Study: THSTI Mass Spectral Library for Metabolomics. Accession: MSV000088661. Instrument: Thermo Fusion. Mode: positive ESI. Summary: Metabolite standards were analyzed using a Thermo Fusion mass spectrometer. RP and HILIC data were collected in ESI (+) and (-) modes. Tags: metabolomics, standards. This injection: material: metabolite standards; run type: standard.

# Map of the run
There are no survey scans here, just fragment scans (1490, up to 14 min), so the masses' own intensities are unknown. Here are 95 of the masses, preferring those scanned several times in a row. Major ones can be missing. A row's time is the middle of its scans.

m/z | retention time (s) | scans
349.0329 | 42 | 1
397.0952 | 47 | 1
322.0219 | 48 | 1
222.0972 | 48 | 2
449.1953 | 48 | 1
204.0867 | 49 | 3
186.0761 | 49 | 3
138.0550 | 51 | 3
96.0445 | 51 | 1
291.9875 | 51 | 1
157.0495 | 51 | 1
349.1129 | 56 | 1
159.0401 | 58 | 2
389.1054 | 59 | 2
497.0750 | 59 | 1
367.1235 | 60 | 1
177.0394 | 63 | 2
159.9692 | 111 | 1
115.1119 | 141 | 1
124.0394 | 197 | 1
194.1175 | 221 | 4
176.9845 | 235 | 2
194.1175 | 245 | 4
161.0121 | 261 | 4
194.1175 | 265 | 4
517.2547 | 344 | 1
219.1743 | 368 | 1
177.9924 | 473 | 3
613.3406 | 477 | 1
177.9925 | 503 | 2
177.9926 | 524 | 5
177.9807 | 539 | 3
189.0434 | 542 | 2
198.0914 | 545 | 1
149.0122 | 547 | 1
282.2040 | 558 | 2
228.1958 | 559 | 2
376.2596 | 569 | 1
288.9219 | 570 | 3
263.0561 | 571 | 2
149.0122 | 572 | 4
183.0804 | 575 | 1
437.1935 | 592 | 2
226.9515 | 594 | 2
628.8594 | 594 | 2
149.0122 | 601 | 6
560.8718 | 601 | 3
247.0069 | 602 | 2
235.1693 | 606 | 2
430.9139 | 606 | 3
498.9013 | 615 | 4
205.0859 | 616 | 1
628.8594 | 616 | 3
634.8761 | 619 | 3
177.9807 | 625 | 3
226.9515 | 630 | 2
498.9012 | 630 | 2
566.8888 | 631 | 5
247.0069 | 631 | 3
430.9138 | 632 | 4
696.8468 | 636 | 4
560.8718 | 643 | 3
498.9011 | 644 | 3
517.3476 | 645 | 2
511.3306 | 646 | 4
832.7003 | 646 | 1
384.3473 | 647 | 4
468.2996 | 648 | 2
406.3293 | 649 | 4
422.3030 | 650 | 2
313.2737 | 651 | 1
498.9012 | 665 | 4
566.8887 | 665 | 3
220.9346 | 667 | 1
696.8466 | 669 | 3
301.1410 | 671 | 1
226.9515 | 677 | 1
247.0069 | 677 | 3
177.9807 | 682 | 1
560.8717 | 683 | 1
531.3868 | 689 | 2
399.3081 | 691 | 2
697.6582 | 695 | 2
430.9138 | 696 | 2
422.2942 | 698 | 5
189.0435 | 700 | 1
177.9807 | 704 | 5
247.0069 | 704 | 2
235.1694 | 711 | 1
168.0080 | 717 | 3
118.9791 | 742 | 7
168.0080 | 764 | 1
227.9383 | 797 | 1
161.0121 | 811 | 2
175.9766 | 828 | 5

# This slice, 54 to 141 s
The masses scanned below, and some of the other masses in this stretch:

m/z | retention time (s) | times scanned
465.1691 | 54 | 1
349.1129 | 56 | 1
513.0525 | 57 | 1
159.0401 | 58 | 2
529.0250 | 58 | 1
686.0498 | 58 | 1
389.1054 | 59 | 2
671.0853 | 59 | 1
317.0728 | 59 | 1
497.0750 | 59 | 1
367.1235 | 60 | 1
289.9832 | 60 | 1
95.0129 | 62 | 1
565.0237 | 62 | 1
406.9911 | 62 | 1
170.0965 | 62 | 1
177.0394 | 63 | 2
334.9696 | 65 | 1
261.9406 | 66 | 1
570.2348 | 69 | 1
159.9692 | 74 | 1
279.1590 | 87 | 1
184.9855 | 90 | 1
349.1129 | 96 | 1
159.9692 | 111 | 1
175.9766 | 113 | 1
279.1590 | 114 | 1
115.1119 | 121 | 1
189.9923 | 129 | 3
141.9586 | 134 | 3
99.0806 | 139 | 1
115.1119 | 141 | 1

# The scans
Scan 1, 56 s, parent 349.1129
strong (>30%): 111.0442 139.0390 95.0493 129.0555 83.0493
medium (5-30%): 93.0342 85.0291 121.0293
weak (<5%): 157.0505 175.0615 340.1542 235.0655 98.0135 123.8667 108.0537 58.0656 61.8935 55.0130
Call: The ion is C14H21O10+. Class: Organooxygen compounds.
Structure candidates, most likely first:
  O=C(OC1CC(O)(C(=O)O)CC(O)C1O)C1=CC(O)C(O)C(O)C1 as [M+H]+ (in silico): 13%
  O=C(OC(=O)C1(O)CC(O)C(O)C(O)C1)C1(O)CC(O)C(O)C(O)C1 as [M+H-H2O]+: 3%
  not listed: 84%
Fragment ions:
  83.0493 = C5H7O+
  85.0291 = C4H5O2+
  93.0342 = C6H5O+
  95.0493 = C6H7O+
  111.0442 = C6H7O2+
  121.0293 = C7H5O2+
  129.0555 = C6H9O3+
  139.0390 = C7H7O3+
  157.0505 = C7H9O4+

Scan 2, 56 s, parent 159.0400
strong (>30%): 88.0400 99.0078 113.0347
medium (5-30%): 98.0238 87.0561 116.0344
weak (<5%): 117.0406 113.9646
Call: The ion is C5H7N2O4+.
Fragment ions:
  87.0561 = C3H7N2O+ (loss of C2O3)
  88.0400 = C3H6NO2+ (loss of C2HNO2)
  98.0238 = C4H4NO2+ (loss of CH3NO2)
  99.0078 = C4H3O3+ (loss of CH4N2O)
  113.0347 = C4H5N2O2+ (loss of CH2O2)
  116.0344 = C4H6NO3+ (loss of HNCO)

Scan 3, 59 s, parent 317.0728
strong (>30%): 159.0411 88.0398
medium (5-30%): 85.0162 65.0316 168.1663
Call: Likely formula C5H6N2O4 ([2M+H]+, ion C10H13N4O8+). Another ion of the same compound would help confirm this.
Fragment ions:
  88.0398 = C3H6NO2+
  159.0411 = C5H7N2O4+

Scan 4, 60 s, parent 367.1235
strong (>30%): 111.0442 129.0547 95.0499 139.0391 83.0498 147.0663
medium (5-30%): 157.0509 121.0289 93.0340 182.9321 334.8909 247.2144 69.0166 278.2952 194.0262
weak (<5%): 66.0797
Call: Tentative composition C14H23O11+.
Structure candidates for C14H22O11 [M+H]+, most likely first:
  O=C(OC(=O)C1(O)CC(O)C(O)C(O)C1)C1(O)CC(O)C(O)C(O)C1: 16%
  not listed: 84%
Fragment ions:
  83.0498 = C5H7O+
  93.0340 = C6H5O+
  95.0499 = C6H7O+
  111.0442 = C6H7O2+
  121.0289 = C7H5O2+
  129.0547 = C6H9O3+
  139.0391 = C7H7O3+
  147.0663 = C6H11O4+
  157.0509 = C7H9O4+

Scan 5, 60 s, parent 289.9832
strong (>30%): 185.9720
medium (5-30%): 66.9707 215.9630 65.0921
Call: Reads as inorganic or metal-containing ion.

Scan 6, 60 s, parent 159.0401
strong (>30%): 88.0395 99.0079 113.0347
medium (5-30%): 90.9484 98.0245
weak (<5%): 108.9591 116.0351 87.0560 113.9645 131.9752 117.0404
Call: Appears at about the same time as scan 3, and together they fit one molecule, C5H6N2O4, as [2M+H]+ there and [M+H]+ here. The ion is then C5H7N2O4+.
Fragment ions:
  87.0560 = C3H7N2O+ (loss of C2O3)
  88.0395 = C3H6NO2+ (loss of C2HNO2)
  98.0245 = C4H4NO2+ (loss of CH3NO2)
  99.0079 = C4H3O3+ (loss of CH4N2O)
  113.0347 = C4H5N2O2+ (loss of CH2O2)
  116.0351 = C4H6NO3+ (loss of HNCO)

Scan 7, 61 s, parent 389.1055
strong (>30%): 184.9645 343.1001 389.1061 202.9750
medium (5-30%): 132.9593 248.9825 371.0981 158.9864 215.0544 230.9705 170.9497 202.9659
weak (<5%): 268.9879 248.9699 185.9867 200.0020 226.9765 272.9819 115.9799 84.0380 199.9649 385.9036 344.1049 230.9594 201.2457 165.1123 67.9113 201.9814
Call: Tentative composition C14H22NaO11+. Another ion of the same compound would help confirm this. Much of the strong signal is not assigned to this ion.

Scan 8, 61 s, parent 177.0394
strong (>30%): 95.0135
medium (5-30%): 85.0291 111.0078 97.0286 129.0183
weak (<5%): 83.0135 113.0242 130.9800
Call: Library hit: Ascorbic acid; C6H8O6; [M+H]+; O=C1OC(C(O)CO)C(O)=C1O. The spectrum does not separate it from OCC(O)c1oc(O)c(O)c1O.
Fragment ions:
  83.0135 = C4H3O2+ (loss of C2H6O4)
  85.0291 = C4H5O2+ (loss of C2H4O4)
  95.0135 = C5H3O2+
  97.0286 = C5H5O2+ (loss of CH4O4)
  111.0078 = C5H3O3+
  113.0242 = C5H5O3+ (loss of CH2O2 + H2O)
  129.0183 = C5H5O4+ (loss of CH4O2)

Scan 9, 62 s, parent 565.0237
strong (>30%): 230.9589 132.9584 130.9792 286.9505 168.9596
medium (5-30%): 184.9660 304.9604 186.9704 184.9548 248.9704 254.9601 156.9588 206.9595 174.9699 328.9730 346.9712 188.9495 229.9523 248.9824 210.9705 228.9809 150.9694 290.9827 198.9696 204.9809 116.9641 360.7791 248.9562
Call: Reads as inorganic or metal-containing ion.

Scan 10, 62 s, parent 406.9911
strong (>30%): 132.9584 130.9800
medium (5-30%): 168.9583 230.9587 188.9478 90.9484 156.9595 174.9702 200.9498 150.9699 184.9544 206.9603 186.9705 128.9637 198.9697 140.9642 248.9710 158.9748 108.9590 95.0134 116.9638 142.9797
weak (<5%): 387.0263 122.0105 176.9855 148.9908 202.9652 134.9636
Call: Reads as inorganic or metal-containing ion.

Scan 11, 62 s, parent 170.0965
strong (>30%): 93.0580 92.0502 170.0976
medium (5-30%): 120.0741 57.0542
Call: The ion is C12H12N+. Class: Benzene and substituted derivatives.
Fragment ions:
  92.0502 = C6H6N+ (loss of C6H6)
  93.0580 = C6H7N+•
  170.0976 = precursor

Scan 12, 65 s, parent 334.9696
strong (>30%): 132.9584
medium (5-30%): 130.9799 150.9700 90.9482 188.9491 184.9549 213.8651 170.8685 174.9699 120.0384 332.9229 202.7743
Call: Tentative composition C10H10Cl2NaO7+.
Fragment ions:
  150.9700 = C3H6Cl2NaO+
  174.9699 = C5H6Cl2NaO+
  184.9549 = C6H4Cl2NaO+
  188.9491 = C5H4Cl2NaO2+

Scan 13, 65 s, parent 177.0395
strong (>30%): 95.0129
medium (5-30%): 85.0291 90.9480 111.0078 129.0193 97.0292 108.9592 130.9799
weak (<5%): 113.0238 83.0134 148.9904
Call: C6H8O6, [M+H]+: Ascorbic acid or an isomer (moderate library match). O=C1OC(C(O)CO)C(O)=C1O The spectrum does not separate it from OCC(O)c1oc(O)c(O)c1O. Class: Organoheterocyclic compounds / Dihydrofurans.
Fragment ions:
  83.0134 = C4H3O2+ (loss of C2H6O4)
  85.0291 = C4H5O2+ (loss of C2H4O4)
  95.0129 = C5H3O2+
  97.0292 = C5H5O2+ (loss of CH4O4)
  111.0078 = C5H3O3+
  113.0238 = C5H5O3+ (loss of CH2O2 + H2O)
  129.0193 = C5H5O4+ (loss of CH4O2)

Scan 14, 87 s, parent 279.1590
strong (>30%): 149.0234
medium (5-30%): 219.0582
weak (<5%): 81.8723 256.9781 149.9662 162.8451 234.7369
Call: Likely formula C16H22O4 ([M+H]+, ion C16H23O4+). Class: Benzene and substituted derivatives.
Fragment ions:
  149.0234 = C8H5O3+

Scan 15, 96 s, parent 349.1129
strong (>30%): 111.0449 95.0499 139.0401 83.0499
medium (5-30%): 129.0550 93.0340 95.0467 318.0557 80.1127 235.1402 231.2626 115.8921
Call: The ion is C14H21O10+.
Structure candidates, most likely first:
  O=C(OC1CC(O)(C(=O)O)CC(O)C1O)C1=CC(O)C(O)C(O)C1 as [M+H]+ (in silico): 13%
  O=C(OC(=O)C1(O)CC(O)C(O)C(O)C1)C1(O)CC(O)C(O)C(O)C1 as [M+H-H2O]+: 3%
  not listed: 84%
Fragment ions:
  83.0499 = C5H7O+
  93.0340 = C6H5O+
  95.0499 = C6H7O+
  111.0449 = C6H7O2+
  129.0550 = C6H9O3+
  139.0401 = C7H7O3+

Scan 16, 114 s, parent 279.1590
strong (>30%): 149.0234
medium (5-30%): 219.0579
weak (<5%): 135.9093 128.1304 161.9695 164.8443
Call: Likely formula C16H22O4 ([M+H]+, ion C16H23O4+).
Fragment ions:
  149.0234 = C8H5O3+

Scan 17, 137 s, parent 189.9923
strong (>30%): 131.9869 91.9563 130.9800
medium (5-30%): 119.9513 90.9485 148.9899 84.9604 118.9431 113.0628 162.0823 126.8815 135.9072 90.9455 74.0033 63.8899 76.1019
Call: Reads as inorganic or metal-containing ion.

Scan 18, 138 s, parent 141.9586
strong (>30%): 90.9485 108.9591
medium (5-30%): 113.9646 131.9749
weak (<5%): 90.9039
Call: Reads as inorganic or metal-containing ion.

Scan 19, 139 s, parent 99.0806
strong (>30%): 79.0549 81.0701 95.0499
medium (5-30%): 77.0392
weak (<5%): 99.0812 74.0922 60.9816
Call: Likely formula C6H10O ([M+H]+, ion C6H11O+).

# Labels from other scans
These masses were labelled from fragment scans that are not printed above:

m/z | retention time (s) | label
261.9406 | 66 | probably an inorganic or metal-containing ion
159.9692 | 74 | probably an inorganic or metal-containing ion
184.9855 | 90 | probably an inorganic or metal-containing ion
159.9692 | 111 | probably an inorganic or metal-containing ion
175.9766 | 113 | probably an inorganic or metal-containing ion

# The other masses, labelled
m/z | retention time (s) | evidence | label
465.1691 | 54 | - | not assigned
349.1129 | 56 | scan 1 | C14H21O10+
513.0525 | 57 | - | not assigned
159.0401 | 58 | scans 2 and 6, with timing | probably [M+H]+ of the molecule that gives 317.0728 (C5H6N2O4)
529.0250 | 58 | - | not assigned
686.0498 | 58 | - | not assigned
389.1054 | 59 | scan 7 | tentatively C14H22NaO11+ (the spectrum may be mixed)
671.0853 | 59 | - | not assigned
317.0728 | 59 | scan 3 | probably C5H6N2O4 [2M+H]+
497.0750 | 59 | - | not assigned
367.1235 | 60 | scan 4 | tentatively C14H23O11+
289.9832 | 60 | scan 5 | probably an inorganic or metal-containing ion
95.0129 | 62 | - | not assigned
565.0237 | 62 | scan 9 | probably an inorganic or metal-containing ion
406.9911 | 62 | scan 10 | probably an inorganic or metal-containing ion
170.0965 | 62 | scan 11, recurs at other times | C12H12N+ (perhaps background, or a peak's tail)
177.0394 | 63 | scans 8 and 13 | putatively Ascorbic acid or an isomer, C6H8O6 [M+H]+
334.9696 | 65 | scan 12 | tentatively C10H10Cl2NaO7+
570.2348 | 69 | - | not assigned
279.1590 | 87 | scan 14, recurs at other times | probably C16H22O4 [M+H]+ (perhaps background, or a peak's tail)
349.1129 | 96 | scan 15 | C14H21O10+
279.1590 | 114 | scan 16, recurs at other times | probably C16H22O4 [M+H]+ (perhaps background, or a peak's tail)
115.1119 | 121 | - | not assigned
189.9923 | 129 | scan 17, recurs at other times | probably an inorganic or metal-containing ion (perhaps background, or a peak's tail)
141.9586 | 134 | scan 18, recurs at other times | probably an inorganic or metal-containing ion (perhaps background, or a peak's tail)
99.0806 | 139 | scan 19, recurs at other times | probably C6H10O [M+H]+ (perhaps background, or a peak's tail)
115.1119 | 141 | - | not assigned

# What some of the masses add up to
- At 59 s, 2 masses probably come from one molecule, C5H6N2O4: 317.0728 [2M+H]+ and 159.0401 [M+H]+.